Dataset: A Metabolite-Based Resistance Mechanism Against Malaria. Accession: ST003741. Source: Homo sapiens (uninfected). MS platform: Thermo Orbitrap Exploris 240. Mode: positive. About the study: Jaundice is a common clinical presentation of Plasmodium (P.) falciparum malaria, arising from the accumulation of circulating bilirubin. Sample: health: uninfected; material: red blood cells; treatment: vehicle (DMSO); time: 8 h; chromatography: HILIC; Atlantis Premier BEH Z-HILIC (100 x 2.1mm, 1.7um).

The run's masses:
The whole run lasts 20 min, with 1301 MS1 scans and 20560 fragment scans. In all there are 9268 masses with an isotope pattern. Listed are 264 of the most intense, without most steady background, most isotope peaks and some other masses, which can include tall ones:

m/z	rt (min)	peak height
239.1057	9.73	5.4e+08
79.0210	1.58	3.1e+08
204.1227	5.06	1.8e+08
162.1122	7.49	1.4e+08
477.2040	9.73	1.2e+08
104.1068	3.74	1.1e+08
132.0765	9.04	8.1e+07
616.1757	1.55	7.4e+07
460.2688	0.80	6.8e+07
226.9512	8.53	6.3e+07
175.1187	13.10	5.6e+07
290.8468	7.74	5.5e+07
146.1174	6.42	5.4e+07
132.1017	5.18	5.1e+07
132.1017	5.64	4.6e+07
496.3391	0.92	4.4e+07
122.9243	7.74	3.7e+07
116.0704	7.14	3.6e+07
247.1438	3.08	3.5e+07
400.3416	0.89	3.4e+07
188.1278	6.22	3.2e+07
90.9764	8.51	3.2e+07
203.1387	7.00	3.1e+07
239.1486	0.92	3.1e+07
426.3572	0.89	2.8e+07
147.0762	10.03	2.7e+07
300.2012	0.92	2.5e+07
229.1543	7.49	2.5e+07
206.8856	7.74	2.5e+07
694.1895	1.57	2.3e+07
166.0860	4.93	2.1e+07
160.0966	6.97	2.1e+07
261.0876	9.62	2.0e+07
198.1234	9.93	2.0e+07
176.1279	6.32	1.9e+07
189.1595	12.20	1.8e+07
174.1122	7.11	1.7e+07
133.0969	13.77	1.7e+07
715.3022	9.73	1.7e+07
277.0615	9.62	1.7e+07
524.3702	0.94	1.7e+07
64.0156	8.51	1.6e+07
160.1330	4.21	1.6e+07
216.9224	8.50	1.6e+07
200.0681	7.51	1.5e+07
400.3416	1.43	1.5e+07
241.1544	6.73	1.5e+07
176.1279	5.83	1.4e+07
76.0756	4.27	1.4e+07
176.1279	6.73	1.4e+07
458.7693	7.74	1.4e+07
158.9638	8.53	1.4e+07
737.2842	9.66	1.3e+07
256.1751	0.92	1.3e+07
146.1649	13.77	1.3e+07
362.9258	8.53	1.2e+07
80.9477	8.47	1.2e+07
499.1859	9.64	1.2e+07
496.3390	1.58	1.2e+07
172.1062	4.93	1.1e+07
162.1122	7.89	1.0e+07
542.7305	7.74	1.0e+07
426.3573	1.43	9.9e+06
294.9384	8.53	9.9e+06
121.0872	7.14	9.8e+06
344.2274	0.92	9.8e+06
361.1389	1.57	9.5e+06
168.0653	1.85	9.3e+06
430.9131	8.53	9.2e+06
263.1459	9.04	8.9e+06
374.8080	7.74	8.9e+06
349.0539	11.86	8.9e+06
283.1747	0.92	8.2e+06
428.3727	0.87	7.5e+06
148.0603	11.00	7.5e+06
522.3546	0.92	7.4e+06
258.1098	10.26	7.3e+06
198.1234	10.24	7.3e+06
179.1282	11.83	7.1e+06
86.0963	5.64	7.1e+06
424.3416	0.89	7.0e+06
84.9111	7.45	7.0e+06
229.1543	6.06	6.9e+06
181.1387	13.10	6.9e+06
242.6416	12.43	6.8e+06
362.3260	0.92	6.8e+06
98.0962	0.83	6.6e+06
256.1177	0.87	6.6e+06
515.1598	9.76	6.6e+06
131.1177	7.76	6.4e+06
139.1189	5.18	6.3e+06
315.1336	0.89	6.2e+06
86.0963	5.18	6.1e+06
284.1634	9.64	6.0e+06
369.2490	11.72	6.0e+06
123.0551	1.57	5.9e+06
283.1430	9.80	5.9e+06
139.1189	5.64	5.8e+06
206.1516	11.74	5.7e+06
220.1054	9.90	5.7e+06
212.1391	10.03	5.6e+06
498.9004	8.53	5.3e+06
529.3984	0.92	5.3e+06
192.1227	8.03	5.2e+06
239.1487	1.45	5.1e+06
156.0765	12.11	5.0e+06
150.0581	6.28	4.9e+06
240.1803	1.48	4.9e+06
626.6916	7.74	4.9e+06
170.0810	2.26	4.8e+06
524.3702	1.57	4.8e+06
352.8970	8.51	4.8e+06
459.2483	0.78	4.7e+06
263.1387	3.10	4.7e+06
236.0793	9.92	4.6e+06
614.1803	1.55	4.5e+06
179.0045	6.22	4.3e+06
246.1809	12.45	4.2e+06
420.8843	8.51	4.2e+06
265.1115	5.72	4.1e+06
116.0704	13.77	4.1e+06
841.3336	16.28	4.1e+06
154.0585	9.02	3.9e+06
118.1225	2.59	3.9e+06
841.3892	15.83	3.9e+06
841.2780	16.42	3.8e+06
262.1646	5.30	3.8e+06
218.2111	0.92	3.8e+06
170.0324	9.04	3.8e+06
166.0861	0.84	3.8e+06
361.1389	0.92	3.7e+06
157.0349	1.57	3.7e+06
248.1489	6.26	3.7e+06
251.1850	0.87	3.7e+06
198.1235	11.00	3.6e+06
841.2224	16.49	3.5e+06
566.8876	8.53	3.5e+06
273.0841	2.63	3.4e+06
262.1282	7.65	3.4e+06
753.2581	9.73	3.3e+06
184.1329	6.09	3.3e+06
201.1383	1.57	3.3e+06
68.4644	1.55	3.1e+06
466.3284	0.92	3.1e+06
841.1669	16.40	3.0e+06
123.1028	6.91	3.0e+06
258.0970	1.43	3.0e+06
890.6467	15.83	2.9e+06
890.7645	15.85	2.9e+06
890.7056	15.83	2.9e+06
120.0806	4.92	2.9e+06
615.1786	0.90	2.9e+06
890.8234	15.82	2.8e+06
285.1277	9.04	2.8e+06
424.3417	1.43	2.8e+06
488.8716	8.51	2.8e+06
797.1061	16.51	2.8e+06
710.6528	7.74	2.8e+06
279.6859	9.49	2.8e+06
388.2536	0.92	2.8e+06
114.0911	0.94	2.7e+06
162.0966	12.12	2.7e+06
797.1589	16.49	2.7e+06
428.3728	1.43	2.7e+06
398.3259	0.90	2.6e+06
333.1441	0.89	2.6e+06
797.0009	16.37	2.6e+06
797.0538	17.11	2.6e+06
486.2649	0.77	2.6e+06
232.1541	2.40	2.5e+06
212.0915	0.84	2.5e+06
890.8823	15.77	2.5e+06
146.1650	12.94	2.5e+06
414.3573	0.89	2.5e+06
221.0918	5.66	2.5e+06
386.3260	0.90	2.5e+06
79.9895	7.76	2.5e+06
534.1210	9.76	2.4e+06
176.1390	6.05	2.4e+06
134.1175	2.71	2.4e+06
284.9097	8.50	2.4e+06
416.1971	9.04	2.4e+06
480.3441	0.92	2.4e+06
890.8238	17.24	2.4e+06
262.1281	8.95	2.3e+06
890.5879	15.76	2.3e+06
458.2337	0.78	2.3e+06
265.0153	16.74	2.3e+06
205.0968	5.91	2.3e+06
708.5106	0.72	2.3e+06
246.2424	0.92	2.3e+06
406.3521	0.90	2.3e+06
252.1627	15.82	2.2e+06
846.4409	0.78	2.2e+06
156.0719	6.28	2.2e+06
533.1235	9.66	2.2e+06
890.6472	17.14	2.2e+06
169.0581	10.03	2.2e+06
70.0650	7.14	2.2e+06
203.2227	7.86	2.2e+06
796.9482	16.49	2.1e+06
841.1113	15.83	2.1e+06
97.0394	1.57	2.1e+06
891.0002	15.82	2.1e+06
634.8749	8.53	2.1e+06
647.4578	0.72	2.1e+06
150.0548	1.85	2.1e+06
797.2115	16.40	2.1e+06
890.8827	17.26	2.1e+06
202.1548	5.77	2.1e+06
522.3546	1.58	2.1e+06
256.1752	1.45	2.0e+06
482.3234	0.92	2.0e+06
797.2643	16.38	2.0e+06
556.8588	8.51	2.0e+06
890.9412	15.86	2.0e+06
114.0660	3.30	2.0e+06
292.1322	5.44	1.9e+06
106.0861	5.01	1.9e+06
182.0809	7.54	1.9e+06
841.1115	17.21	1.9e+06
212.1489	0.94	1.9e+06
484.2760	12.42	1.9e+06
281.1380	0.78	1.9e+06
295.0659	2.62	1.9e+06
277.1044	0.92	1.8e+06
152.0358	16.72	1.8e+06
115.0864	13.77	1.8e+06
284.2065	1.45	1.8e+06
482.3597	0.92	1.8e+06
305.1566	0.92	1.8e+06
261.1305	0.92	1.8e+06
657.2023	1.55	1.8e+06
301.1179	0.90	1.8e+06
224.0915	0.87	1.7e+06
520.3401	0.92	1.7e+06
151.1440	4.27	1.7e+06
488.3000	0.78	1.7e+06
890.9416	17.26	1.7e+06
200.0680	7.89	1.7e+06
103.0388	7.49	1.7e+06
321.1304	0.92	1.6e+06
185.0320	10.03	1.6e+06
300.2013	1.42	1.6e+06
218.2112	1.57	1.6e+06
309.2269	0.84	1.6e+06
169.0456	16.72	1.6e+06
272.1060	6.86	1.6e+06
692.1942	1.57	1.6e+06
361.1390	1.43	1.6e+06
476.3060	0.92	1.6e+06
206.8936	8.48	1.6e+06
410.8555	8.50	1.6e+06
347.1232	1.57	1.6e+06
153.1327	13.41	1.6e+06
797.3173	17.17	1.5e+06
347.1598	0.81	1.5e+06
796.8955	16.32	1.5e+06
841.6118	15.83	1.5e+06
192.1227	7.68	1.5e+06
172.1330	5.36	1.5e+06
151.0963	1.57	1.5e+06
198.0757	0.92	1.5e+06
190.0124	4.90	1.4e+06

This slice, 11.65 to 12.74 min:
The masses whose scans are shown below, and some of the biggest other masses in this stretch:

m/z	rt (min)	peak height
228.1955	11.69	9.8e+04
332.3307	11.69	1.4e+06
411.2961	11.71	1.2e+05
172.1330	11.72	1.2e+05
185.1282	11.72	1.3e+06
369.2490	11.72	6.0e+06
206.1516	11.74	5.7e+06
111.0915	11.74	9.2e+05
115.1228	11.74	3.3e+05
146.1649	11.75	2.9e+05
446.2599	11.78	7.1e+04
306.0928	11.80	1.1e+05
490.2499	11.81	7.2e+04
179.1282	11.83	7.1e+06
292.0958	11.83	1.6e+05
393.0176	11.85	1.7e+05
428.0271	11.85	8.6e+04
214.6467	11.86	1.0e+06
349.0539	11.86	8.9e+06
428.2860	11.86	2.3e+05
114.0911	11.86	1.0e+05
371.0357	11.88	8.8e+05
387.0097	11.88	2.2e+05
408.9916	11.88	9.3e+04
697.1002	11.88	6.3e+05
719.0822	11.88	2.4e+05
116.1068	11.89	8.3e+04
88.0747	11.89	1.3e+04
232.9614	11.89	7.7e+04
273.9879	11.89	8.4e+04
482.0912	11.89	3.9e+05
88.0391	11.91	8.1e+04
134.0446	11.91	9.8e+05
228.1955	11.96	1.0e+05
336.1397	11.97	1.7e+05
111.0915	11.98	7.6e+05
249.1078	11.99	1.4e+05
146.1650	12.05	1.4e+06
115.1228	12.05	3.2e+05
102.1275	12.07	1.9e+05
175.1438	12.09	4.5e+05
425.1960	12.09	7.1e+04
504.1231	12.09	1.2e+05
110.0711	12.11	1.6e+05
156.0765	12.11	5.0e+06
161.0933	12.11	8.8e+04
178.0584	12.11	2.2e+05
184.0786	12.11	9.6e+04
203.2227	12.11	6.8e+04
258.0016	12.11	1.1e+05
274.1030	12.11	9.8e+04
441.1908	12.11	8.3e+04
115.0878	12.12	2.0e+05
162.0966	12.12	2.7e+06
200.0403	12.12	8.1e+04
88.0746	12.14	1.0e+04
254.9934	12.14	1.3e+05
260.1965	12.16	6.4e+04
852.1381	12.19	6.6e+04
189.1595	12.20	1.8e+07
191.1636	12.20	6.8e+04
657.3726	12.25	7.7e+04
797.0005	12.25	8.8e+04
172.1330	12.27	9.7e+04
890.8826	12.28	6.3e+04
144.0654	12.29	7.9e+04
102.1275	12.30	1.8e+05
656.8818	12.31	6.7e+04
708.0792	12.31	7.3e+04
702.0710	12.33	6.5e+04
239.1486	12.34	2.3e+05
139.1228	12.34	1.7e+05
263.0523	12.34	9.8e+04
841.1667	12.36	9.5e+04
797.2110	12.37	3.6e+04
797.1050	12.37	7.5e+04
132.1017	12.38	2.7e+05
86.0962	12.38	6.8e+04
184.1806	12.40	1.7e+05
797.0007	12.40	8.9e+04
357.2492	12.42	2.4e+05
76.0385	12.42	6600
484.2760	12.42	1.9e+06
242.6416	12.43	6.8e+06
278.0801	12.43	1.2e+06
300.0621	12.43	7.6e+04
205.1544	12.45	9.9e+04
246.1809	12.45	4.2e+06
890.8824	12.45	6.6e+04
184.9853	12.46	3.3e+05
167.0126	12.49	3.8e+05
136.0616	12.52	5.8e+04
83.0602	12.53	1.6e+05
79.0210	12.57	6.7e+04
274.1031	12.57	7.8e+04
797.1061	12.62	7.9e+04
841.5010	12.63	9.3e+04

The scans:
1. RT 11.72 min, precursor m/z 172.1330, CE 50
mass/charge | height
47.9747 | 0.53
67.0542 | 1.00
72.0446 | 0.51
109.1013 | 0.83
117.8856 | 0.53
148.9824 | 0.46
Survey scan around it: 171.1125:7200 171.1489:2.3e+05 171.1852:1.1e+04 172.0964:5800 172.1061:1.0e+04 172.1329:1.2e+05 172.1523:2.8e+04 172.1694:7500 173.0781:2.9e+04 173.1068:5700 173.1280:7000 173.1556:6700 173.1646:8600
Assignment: Ion formula C9H18NO2+; adduct and structure open. Confidence 0.95.
Candidates for C9H17NO2 [M+H]+, with the chance of each: 0.20 1-Amino-4-ethylcyclohexanecarboxylic acid, CCC1CCC(N)(C(=O)O)CC1; 0.04 gabapentin, NCC1(CC(=O)O)CCCCC1; 0.76 none of these
Annotated peaks: m/z 109.1013 C8H13+ loss of CH5NO2; m/z 72.0446 C3H6NO+; m/z 67.0542 C5H7+

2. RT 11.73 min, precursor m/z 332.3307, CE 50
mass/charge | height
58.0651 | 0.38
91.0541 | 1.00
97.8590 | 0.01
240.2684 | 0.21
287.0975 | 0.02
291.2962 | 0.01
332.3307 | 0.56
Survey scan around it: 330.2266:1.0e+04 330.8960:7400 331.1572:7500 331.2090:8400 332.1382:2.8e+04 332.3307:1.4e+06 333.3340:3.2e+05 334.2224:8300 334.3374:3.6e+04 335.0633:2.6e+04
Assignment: Ion formula C23H42N+; adduct and structure open. Confidence 1.00. Class: Benzene and substituted derivatives.
Annotated peaks: m/z 332.3307 C23H42N+ precursor; m/z 240.2684 C16H34N+ loss of C7H8; m/z 91.0541 C7H7+; m/z 58.0651 C3H8N+

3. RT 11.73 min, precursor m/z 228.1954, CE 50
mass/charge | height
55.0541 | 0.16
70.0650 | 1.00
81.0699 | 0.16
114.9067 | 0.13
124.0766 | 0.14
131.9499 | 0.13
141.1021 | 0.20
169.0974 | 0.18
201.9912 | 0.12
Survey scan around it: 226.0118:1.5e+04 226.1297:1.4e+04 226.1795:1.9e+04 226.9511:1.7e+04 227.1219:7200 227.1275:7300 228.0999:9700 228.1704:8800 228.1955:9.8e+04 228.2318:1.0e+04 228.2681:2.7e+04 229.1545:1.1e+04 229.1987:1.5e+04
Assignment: Ion formula C13H26NO2+; adduct and structure open. Confidence 0.98.
Annotated peaks: m/z 124.0766 C7H10NO+; m/z 81.0699 C6H9+; m/z 70.0650 C4H8N+; m/z 55.0541 C4H7+

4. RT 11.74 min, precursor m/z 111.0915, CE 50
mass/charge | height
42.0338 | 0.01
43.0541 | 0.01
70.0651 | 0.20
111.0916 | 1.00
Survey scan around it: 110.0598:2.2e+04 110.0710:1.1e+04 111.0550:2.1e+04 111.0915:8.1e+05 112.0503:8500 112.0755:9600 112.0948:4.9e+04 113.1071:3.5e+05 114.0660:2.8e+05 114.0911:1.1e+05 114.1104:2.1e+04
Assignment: Ion formula C6H11N2+; adduct and structure open. Confidence 0.99.
Annotated peaks: m/z 111.0916 C6H11N2+ precursor; m/z 70.0651 C4H8N+ loss of C2H3N; m/z 43.0541 C3H7+ loss of C3H4N2; m/z 42.0338 C2H4N+ loss of C4H7N

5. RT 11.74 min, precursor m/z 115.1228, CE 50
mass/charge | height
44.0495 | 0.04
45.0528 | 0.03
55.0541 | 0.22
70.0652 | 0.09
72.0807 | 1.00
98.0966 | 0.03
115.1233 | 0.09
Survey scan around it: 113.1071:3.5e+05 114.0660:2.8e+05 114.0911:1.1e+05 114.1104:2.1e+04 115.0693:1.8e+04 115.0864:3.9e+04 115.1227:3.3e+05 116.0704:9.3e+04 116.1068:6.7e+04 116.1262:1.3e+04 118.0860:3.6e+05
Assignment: Ion C6H15N2+, likely [M+H]+ of C6H14N2; structure open. Confidence 0.74.
Candidates for C6H14N2 [M+H]+, with the chance of each: 0.05 2,4,5-trimethylimidazolidine, CC1NC(C)C(C)N1; 0.04 2-methyl-1,3-diazepane, CC1NCCCCN1; 0.04 N'-ethenylbutane-1,4-diamine, C=CNCCCCN; 0.03 2-(aziridin-1-yl)-2-methylpropan-1-amine, CC(C)(CN)N1CC1; 0.84 none of these
Annotated peaks: m/z 115.1233 C6H15N2+ precursor; m/z 72.0807 C4H10N+ loss of C2H5N; m/z 70.0652 C4H8N+ loss of C2H7N; m/z 55.0541 C4H7+ loss of C2H8N2

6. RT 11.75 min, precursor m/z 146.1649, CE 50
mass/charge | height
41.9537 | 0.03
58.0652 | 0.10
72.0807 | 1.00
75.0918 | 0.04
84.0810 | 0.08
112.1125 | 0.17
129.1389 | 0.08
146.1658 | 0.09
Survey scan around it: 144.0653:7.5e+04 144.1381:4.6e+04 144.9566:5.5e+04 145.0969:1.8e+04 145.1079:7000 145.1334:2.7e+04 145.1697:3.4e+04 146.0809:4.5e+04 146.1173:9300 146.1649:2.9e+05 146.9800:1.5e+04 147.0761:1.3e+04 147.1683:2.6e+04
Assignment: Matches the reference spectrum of spermidine. Formula C7H19N3, ion [M+H]+, structure NCCCCNCCCN.
Annotated peaks: m/z 146.1658 C7H20N3+ precursor; m/z 129.1389 C7H17N2+ loss of NH3; m/z 75.0918 C3H11N2+ loss of C4H9N; m/z 72.0807 C4H10N+ loss of C3H10N2; m/z 58.0652 C3H8N+ loss of C4H12N2

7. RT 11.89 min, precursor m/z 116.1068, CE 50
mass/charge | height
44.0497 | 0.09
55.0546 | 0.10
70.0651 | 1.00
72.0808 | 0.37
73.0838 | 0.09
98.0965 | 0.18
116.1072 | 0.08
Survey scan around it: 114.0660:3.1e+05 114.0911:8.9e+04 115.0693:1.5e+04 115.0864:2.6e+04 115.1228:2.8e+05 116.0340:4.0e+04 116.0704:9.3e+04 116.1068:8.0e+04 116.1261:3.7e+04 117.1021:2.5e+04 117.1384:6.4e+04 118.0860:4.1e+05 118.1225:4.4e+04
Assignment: Ion formula C6H14NO+; adduct and structure open. Confidence 1.00.
Annotated peaks: m/z 116.1072 C6H14NO+ precursor; m/z 98.0965 C6H12N+ loss of H2O; m/z 72.0808 C4H10N+ loss of C2H4O; m/z 70.0651 C4H8N+ loss of C2H6O; m/z 55.0546 C4H7+ loss of C2H7NO; m/z 44.0497 C2H6N+ loss of C4H8O

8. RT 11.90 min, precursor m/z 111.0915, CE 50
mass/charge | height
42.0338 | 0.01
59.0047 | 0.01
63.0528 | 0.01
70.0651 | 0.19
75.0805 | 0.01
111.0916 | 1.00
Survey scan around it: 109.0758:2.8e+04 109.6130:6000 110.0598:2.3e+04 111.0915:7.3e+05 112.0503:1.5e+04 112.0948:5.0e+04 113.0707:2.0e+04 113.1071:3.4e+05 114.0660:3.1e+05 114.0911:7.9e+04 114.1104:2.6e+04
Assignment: Ion formula C6H11N2+; adduct and structure open. Confidence 0.99.
Annotated peaks: m/z 111.0916 C6H11N2+ precursor; m/z 70.0651 C4H8N+ loss of C2H3N; m/z 42.0338 C2H4N+ loss of C4H7N

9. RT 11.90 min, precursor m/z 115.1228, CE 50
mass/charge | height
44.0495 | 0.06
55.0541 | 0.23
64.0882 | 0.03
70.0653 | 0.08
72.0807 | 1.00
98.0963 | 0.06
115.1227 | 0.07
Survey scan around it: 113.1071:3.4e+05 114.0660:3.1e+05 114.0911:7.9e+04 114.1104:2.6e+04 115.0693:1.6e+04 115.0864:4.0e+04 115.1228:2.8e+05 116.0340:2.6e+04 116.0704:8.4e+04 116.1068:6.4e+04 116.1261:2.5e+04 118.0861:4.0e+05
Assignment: Ion C6H15N2+, likely [M+H]+ of C6H14N2; structure open. Confidence 0.74.
Candidates for C6H14N2 [M+H]+, with the chance of each: 0.05 2,4,5-trimethylimidazolidine, CC1NC(C)C(C)N1; 0.04 2-methyl-1,3-diazepane, CC1NCCCCN1; 0.04 N'-ethenylbutane-1,4-diamine, C=CNCCCCN; 0.03 2-(aziridin-1-yl)-2-methylpropan-1-amine, CC(C)(CN)N1CC1; 0.84 none of these
Annotated peaks: m/z 115.1227 C6H15N2+ precursor; m/z 98.0963 C6H12N+ loss of NH3; m/z 72.0807 C4H10N+ loss of C2H5N; m/z 70.0653 C4H8N+ loss of C2H7N; m/z 55.0541 C4H7+ loss of C2H8N2; m/z 44.0495 C2H6N+ loss of C4H9N

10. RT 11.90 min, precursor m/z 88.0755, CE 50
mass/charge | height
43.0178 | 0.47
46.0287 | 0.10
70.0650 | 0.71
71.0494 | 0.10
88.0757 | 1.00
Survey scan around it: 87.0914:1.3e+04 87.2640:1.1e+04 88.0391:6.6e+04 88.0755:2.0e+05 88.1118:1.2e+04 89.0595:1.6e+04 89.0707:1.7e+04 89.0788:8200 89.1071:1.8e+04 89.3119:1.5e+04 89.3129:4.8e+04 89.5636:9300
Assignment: Ion C4H10NO+, likely [M+H]+ of C4H9NO; structure open. Confidence 0.95.
Candidates for C4H9NO [M+H]+, with the chance of each: 0.23 3-aminobutan-2-one, CC(=O)C(C)N; 0.03 4-iminobutan-2-ol, CC(O)CC=N; 0.74 none of these
Annotated peaks: m/z 88.0757 C4H10NO+ precursor; m/z 71.0494 C4H7O+ loss of NH3; m/z 70.0650 C4H8N+ loss of H2O; m/z 46.0287 CH4NO+ loss of C3H6; m/z 43.0178 C2H3O+ loss of C2H7N

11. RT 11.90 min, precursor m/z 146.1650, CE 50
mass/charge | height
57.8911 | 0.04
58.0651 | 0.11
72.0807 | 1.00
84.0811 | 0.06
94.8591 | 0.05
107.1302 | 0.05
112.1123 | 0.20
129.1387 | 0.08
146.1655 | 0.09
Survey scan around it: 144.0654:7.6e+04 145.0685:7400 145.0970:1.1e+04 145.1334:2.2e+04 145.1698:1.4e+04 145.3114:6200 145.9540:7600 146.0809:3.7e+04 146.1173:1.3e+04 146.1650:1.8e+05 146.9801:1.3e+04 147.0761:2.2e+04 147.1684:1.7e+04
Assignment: spermidine, C7H19N3, [M+H]+, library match (level 2). SMILES NCCCCNCCCN.
Annotated peaks: m/z 146.1655 C7H20N3+ precursor; m/z 129.1387 C7H17N2+ loss of NH3; m/z 72.0807 C4H10N+ loss of C3H10N2; m/z 58.0651 C3H8N+ loss of C4H12N2

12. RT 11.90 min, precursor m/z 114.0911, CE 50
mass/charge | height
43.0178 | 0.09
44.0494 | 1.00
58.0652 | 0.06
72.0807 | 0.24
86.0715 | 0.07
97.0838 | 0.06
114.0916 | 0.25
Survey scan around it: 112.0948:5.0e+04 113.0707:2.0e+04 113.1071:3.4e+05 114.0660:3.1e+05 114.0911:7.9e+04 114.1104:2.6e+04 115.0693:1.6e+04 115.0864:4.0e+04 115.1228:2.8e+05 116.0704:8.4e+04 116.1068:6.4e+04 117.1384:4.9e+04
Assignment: Ion formula C6H12NO+; adduct and structure open. Confidence 0.97.
Annotated peaks: m/z 114.0916 C6H12NO+ precursor; m/z 72.0807 C4H10N+ loss of C2H2O; m/z 58.0652 C3H8N+ loss of C3H4O; m/z 44.0494 C2H6N+ loss of C4H6O; m/z 43.0178 C2H3O+ loss of C4H9N

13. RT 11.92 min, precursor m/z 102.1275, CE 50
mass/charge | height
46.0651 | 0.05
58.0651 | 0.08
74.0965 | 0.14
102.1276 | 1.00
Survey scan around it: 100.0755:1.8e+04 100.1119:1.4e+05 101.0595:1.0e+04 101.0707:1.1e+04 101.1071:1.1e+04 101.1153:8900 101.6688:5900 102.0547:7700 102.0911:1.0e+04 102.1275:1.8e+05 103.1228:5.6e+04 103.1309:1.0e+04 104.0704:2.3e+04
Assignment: Ion formula C6H16N+; adduct and structure open. Possibly formed in the source. Confidence 1.00.
Annotated peaks: m/z 102.1276 C6H16N+ precursor; m/z 74.0965 C4H12N+ loss of C2H4; m/z 58.0651 C3H8N+ loss of C3H8; m/z 46.0651 C2H8N+ loss of C4H8

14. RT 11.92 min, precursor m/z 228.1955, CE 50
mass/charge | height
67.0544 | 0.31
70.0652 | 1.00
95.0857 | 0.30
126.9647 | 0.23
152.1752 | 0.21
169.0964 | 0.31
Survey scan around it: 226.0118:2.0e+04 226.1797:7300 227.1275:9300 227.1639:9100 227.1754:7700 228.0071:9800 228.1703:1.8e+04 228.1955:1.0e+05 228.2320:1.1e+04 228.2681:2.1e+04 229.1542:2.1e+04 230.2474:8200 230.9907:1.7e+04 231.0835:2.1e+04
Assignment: Ion formula C13H26NO2+; adduct and structure open. Confidence 0.99.
Annotated peaks: m/z 95.0857 C7H11+; m/z 70.0652 C4H8N+; m/z 67.0544 C5H7+

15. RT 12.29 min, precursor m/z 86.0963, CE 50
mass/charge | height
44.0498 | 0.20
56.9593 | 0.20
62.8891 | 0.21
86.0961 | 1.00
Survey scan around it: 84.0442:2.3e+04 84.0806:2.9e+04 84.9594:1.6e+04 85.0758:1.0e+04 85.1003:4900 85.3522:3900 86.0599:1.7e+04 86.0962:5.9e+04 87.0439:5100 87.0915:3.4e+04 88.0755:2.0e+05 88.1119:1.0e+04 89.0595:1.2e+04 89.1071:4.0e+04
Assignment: Ion formula C5H12N+; adduct and structure open. Possibly formed in the source.

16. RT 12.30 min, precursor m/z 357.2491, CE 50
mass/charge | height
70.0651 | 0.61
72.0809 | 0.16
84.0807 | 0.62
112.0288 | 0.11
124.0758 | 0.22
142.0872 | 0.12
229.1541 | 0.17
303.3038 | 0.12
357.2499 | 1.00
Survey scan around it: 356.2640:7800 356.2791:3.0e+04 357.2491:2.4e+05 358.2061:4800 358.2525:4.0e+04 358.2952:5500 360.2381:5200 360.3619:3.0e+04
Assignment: Ion C17H33N4O4+, likely [M+H]+ of C17H32N4O4; structure open. Confidence 0.74.
Annotated peaks: m/z 357.2499 C17H33N4O4+ precursor; m/z 229.1541 C11H21N2O3+; m/z 124.0758 C7H10NO+; m/z 84.0807 C5H10N+; m/z 72.0809 C4H10N+; m/z 70.0651 C4H8N+

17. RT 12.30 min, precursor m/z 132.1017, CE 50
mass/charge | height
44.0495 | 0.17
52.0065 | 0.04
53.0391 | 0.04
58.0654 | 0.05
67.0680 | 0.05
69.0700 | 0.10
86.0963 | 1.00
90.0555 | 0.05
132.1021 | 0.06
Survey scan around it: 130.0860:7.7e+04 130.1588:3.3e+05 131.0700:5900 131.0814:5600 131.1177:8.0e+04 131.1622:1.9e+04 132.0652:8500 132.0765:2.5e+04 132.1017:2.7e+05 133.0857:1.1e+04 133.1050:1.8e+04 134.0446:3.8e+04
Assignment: [M+H]+ of C6H13NO2; probably Leucine, CC(C)CC(N)C(=O)O or a near isomer. Confidence 0.81.
Annotated peaks: m/z 132.1021 C6H14NO2+ precursor; m/z 90.0555 C3H8NO2+ loss of C3H6; m/z 86.0963 C5H12N+ loss of CH2O2; m/z 69.0700 C5H9+ loss of CH5NO2; m/z 58.0654 C3H8N+ loss of C3H6O2; m/z 53.0391 C4H5+; m/z 44.0495 C2H6N+ loss of C4H8O2

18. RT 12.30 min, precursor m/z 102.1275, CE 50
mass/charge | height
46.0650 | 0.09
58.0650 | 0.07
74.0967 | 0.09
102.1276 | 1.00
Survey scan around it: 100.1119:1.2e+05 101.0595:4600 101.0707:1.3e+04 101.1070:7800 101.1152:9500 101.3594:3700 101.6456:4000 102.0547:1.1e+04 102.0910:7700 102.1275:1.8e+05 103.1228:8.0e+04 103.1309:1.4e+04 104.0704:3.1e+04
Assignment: [M+H]+ of C6H15N, probably Triethylamine, CCN(CC)CC. Confidence 0.71. Class: Organonitrogen compounds.
Candidates for C6H15N [M+H]+, with the chance of each: 0.71 Triethylamine, CCN(CC)CC; 0.29 none of these
Annotated peaks: m/z 102.1276 C6H16N+ precursor; m/z 74.0967 C4H12N+ loss of C2H4; m/z 58.0650 C3H8N+ loss of C3H8; m/z 46.0650 C2H8N+ loss of C4H8

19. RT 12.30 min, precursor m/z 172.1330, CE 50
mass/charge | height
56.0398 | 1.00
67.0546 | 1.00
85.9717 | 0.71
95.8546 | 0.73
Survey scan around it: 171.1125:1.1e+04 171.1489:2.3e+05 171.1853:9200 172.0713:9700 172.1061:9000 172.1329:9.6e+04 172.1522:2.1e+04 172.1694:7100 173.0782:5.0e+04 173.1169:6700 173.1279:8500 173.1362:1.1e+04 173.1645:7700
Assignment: Ion formula C9H18NO2+; adduct and structure open. Some main peaks are unassigned, so the spectrum may be mixed.

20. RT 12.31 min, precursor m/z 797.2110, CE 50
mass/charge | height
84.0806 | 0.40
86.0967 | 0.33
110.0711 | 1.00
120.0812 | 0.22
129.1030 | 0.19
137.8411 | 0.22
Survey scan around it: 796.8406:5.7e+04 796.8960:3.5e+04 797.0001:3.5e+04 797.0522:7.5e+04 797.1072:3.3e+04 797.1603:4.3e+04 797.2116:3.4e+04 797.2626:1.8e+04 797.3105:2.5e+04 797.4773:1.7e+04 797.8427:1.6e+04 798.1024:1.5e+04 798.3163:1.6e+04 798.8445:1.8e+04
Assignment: By mass alone: 110.0711 C5H8N3+, 86.0967 C5H12N+, 84.0806 C5H10N+. Possible markers: 110.0711 (histidine immonium), 86.0967 (leucine or isoleucine immonium), 84.0806 (lysine or pipecolate immonium). The spectrum may be mixed.

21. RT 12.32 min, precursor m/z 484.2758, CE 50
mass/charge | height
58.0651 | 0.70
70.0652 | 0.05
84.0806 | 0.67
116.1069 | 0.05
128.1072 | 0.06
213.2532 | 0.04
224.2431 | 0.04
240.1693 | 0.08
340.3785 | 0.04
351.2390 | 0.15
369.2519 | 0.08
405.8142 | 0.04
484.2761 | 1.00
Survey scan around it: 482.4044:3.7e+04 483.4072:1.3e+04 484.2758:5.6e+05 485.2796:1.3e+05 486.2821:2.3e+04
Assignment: By mass alone: 128.1072 C7H14NO+, 116.1069 C6H14NO+, 84.0806 C5H10N+, 70.0652 C4H8N+, 58.0651 C3H8N+. Possible markers: 84.0806 (lysine or pipecolate immonium).

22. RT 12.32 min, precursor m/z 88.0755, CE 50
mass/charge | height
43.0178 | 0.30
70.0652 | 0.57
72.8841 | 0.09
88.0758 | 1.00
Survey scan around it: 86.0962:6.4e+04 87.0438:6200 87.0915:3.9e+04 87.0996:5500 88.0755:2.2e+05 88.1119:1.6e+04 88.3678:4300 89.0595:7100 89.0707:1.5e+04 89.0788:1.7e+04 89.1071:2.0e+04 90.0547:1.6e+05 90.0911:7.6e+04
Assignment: Ion C4H10NO+, likely [M+H]+ of C4H9NO; structure open. Confidence 0.83.
Candidates for C4H9NO [M+H]+, with the chance of each: 0.17 2-(1-Aziridinyl)ethanol, OCCN1CC1; 0.04 3-aminobut-3-en-2-ol, C=C(N)C(C)O; 0.79 none of these
Annotated peaks: m/z 88.0758 C4H10NO+ precursor; m/z 70.0652 C4H8N+ loss of H2O; m/z 43.0178 C2H3O+ loss of C2H7N

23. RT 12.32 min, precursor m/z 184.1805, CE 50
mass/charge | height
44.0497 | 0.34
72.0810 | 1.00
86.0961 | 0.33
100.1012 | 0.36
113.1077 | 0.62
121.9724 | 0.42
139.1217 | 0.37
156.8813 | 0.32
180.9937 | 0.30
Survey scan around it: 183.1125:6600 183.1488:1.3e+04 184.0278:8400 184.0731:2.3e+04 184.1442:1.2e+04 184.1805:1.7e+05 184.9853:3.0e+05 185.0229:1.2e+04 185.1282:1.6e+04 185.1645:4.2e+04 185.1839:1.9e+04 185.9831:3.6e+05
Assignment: Tentative composition C10H22N3+. Confidence 0.85.
Annotated peaks: m/z 113.1077 C6H13N2+ loss of C4H9N; m/z 86.0961 C5H12N+ loss of C5H10N2; m/z 72.0810 C4H10N+; m/z 44.0497 C2H6N+

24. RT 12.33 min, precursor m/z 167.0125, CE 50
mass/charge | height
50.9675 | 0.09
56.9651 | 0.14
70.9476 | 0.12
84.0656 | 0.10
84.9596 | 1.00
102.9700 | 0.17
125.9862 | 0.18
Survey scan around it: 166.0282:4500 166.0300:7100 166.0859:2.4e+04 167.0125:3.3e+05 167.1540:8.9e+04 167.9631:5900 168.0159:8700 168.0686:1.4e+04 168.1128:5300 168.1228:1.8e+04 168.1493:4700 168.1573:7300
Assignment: Reads as inorganic or metal-containing ion. Confidence 0.80.

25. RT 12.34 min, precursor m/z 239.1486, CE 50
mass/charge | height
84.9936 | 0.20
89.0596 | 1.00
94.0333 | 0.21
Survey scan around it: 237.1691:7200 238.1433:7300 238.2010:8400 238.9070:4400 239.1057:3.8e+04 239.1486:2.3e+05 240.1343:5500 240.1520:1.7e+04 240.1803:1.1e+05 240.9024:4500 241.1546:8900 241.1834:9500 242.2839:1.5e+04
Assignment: Ion C10H23O6+, likely [M+H]+ of C10H22O6; structure open. Confidence 0.72.
Candidates for C10H22O6 [M+H]+, with the chance of each: 0.48 pentaethylene glycol, OCCOCCOCCOCCOCCO; 0.52 none of these
Annotated peaks: m/z 89.0596 C4H9O2+

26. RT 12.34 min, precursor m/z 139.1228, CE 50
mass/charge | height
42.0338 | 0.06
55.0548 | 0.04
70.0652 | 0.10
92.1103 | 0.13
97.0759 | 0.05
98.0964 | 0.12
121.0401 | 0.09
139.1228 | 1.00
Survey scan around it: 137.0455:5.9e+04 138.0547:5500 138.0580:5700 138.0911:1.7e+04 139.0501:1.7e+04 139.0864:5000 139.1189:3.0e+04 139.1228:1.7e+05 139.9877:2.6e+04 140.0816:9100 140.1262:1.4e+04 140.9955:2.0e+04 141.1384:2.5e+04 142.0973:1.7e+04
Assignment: Ion formula C8H15N2+; adduct and structure open. Confidence 0.98.
Annotated peaks: m/z 139.1228 C8H15N2+ precursor; m/z 98.0964 C6H12N+ loss of C2H3N; m/z 97.0759 C5H9N2+ loss of C3H6; m/z 70.0652 C4H8N+ loss of C4H7N; m/z 55.0548 C4H7+ loss of C4H8N2; m/z 42.0338 C2H4N+ loss of C6H11N

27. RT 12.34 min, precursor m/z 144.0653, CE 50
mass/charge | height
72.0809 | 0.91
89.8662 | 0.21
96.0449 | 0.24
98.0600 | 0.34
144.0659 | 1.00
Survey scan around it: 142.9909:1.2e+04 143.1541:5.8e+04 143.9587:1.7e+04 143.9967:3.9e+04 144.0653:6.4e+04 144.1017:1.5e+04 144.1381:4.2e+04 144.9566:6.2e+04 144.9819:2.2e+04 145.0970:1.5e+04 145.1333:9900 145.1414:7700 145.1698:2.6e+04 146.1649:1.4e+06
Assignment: Ion C6H10NO3+, likely [M+H]+ of C6H9NO3; structure open. Confidence 0.85. Class: Carboxylic acids and derivatives. The spectrum may be mixed.
Candidates for C6H9NO3 [M+H]+, with the chance of each: 0.38 Trimethadione, CN1C(=O)OC(C)(C)C1=O; 0.62 none of these
Annotated peaks: m/z 144.0659 C6H10NO3+ precursor; m/z 98.0600 C5H8NO+ loss of CH2O2; m/z 96.0449 C5H6NO+ loss of CH4O2; m/z 72.0809 C4H10N+ loss of C2O3

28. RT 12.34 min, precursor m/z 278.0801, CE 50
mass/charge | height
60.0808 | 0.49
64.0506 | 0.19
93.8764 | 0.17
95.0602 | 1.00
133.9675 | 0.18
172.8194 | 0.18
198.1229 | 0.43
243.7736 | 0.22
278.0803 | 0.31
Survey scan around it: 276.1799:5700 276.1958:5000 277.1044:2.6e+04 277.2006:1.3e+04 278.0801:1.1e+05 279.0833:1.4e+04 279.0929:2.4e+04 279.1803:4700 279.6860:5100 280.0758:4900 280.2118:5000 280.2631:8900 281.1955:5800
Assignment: Ion C9H16N3O5S+, likely [M]+ of C9H16N3O5S; structure open. A better scan would help confirm this. Confidence 0.87.
Candidates, with the chance of each: 0.12 C[N+](C)(C)C(Cc1cnc(S(=O)(=O)O)[nH]1)C(=O)[O-] as [M]+; 0.07 C[N+](C)(C)C(Cc1cn(S(=O)(=O)O)cn1)C(=O)O as [M]+ (in silico); 0.81 none of these
Annotated peaks: m/z 278.0803 C9H16N3O5S+ precursor; m/z 198.1229 C9H16N3O2+ loss of SO3; m/z 95.0602 C5H7N2+; m/z 60.0808 C3H10N+

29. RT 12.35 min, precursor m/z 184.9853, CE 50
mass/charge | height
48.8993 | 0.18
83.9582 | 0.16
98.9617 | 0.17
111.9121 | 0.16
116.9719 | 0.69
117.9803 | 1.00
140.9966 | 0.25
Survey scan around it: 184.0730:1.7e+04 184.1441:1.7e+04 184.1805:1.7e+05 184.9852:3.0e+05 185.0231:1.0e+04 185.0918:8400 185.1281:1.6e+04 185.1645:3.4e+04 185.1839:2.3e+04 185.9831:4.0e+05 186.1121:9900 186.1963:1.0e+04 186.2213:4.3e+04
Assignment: Reads as inorganic or metal-containing ion. Confidence 0.80.

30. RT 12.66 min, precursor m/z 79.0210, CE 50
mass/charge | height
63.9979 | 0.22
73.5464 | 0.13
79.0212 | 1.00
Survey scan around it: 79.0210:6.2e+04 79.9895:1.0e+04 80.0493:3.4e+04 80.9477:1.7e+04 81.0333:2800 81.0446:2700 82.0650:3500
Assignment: [M+H]+ of C2H6OS, probably Dimethyl sulfoxide, C[S+](C)[O-]. A better scan would help confirm this. Confidence 0.84.
Candidates for C2H6OS [M+H]+, with the chance of each: 0.84 Dimethyl sulfoxide, C[S+](C)[O-]; 0.16 none of these

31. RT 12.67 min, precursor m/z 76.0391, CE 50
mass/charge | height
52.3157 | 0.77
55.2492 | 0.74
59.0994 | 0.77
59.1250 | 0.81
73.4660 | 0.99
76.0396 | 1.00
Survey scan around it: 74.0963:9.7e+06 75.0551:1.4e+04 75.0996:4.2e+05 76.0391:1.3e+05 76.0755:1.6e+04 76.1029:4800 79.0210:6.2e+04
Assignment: Tentative composition C2H6NO2+. Possibly formed in the source. Some main peaks are unassigned, so the spectrum may be mixed.

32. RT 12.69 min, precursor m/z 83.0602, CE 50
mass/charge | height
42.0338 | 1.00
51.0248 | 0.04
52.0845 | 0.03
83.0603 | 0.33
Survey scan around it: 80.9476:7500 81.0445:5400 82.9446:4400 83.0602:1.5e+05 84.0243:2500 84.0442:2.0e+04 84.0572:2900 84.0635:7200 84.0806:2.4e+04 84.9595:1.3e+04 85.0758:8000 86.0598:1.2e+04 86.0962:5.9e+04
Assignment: Ion formula C4H7N2+; adduct and structure open. A better scan would help confirm this. Confidence 0.98.
Annotated peaks: m/z 83.0603 C4H7N2+ precursor; m/z 42.0338 C2H4N+ loss of C2H3N

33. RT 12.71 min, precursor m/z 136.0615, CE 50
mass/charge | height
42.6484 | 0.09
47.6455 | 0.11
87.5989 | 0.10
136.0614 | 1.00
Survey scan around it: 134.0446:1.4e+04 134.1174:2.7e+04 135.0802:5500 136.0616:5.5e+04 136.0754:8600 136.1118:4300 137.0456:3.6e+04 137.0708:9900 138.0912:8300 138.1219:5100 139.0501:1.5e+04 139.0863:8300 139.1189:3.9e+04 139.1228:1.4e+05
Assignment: Ion formula C5H6N5+; adduct and structure open. A better scan would help confirm this.

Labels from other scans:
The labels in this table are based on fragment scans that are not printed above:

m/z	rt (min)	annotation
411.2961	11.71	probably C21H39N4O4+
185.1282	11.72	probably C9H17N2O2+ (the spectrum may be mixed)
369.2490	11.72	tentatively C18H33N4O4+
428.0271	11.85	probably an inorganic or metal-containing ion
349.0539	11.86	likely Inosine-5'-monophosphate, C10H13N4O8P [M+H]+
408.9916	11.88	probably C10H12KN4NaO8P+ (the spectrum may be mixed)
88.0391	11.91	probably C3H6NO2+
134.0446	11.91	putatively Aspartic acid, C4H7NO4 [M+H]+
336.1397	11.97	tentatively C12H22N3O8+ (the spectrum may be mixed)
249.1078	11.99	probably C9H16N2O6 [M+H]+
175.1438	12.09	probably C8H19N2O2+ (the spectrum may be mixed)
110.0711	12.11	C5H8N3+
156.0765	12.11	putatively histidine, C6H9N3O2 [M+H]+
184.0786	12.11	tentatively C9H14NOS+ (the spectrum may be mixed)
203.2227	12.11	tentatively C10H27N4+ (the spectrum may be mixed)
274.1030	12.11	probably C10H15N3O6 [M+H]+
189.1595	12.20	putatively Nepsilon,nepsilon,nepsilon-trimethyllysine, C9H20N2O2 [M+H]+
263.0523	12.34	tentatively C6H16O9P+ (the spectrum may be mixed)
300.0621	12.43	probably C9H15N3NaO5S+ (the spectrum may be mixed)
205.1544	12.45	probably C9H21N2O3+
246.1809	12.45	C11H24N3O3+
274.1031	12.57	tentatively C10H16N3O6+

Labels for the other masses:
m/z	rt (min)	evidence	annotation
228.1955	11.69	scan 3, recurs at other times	C13H26NO2+ (perhaps background, or a peak's tail)
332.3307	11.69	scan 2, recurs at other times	C23H42N+ (perhaps background, or a peak's tail)
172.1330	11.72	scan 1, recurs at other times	C9H18NO2+ (perhaps background, or a peak's tail)
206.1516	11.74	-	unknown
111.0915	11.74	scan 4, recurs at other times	C6H11N2+ (perhaps background, or a peak's tail)
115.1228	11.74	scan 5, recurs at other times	probably C6H14N2 [M+H]+ (perhaps background, or a peak's tail)
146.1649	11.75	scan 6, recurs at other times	putatively spermidine, C7H19N3 [M+H]+ (perhaps background, or a peak's tail)
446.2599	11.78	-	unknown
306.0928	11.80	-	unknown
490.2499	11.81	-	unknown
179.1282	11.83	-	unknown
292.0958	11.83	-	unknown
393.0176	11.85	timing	probably [M+2Na-H]+ of the molecule that gives 349.0539 (likely Inosine-5'-monophosphate)
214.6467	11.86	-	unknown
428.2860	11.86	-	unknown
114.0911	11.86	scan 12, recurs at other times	C6H12NO+ (perhaps background, or a peak's tail)
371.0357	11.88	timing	probably [M+Na]+ of the molecule that gives 349.0539 (likely Inosine-5'-monophosphate)
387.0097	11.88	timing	probably [M+K]+ of the molecule that gives 349.0539 (likely Inosine-5'-monophosphate)
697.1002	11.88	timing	probably [2M+H]+ of the molecule that gives 349.0539 (likely Inosine-5'-monophosphate)
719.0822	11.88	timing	probably [2M+Na]+ of the molecule that gives 349.0539 (likely Inosine-5'-monophosphate)
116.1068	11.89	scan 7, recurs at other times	C6H14NO+ (perhaps background, or a peak's tail)
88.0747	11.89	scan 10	probably C4H9NO [M+H]+
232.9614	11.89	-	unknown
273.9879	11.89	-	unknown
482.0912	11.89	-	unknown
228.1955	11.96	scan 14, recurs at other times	C13H26NO2+ (perhaps background, or a peak's tail)
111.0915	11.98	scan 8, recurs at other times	C6H11N2+ (perhaps background, or a peak's tail)
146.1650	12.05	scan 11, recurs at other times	putatively spermidine, C7H19N3 [M+H]+ (perhaps background, or a peak's tail)
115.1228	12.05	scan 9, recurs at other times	probably C6H14N2 [M+H]+ (perhaps background, or a peak's tail)
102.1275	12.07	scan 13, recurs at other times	C6H16N+ (perhaps background, or a peak's tail)
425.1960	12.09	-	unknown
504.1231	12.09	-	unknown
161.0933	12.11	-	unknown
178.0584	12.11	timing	probably [M+Na]+ of the molecule that gives 156.0765 (putatively histidine)
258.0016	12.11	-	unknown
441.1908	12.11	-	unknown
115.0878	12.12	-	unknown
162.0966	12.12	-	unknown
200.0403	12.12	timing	probably [M+2Na-H]+ of the molecule that gives 156.0765 (putatively histidine)
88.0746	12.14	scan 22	probably C4H9NO [M+H]+
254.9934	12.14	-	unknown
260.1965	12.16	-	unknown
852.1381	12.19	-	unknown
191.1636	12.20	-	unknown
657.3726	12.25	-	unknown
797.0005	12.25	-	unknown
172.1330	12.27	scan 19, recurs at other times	probably C9H18NO2+ (the spectrum may be mixed) (perhaps background, or a peak's tail)
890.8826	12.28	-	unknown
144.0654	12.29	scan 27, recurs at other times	probably C6H9NO3 [M+H]+ (the spectrum may be mixed) (perhaps background, or a peak's tail)
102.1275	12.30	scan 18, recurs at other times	likely Triethylamine, C6H15N [M+H]+, usually a lab contaminant (perhaps background, or a peak's tail)
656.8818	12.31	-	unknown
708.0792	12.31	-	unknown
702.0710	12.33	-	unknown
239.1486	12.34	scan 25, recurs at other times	probably C10H22O6 [M+H]+ (perhaps background, or a peak's tail)
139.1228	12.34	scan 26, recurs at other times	C8H15N2+ (perhaps background, or a peak's tail)
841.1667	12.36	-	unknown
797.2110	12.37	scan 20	unknown
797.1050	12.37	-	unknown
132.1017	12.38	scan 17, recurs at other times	likely Leucine or an isomer, C6H13NO2 [M+H]+ (perhaps background, or a peak's tail)
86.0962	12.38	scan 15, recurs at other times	probably C5H12N+ (perhaps background, or a peak's tail)
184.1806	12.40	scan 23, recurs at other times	tentatively C10H22N3+ (perhaps background, or a peak's tail)
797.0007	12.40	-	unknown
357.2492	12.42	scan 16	probably C17H32N4O4 [M+H]+
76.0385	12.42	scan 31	tentatively C2H6NO2+ (the spectrum may be mixed)
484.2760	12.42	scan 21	unknown
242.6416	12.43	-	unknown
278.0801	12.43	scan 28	probably C9H16N3O5S [M]+
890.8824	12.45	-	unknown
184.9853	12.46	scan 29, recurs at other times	probably an inorganic or metal-containing ion (perhaps background, or a peak's tail)
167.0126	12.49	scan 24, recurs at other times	probably an inorganic or metal-containing ion (perhaps background, or a peak's tail)
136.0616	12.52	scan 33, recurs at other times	probably C5H6N5+ (perhaps background, or a peak's tail)
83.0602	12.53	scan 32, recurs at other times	probably C4H7N2+ (perhaps background, or a peak's tail)
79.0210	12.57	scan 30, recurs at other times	likely Dimethyl sulfoxide, C2H6OS [M+H]+, usually a lab contaminant (perhaps background, or a peak's tail)
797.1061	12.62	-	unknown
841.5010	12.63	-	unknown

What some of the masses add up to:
- At 11.86 min, 6 masses probably come from one molecule, likely Inosine-5'-monophosphate (C10H13N4O8P): 349.0539 [M+H]+, 371.0357 [M+Na]+, 387.0097 [M+K]+, 393.0176 [M+2Na-H]+, 697.1002 [2M+H]+ and 719.0822 [2M+Na]+.
- At 12.11 min, 3 masses probably come from one molecule, putatively histidine (C6H9N3O2): 156.0765 [M+H]+, 178.0584 [M+Na]+ and 200.0403 [M+2Na-H]+.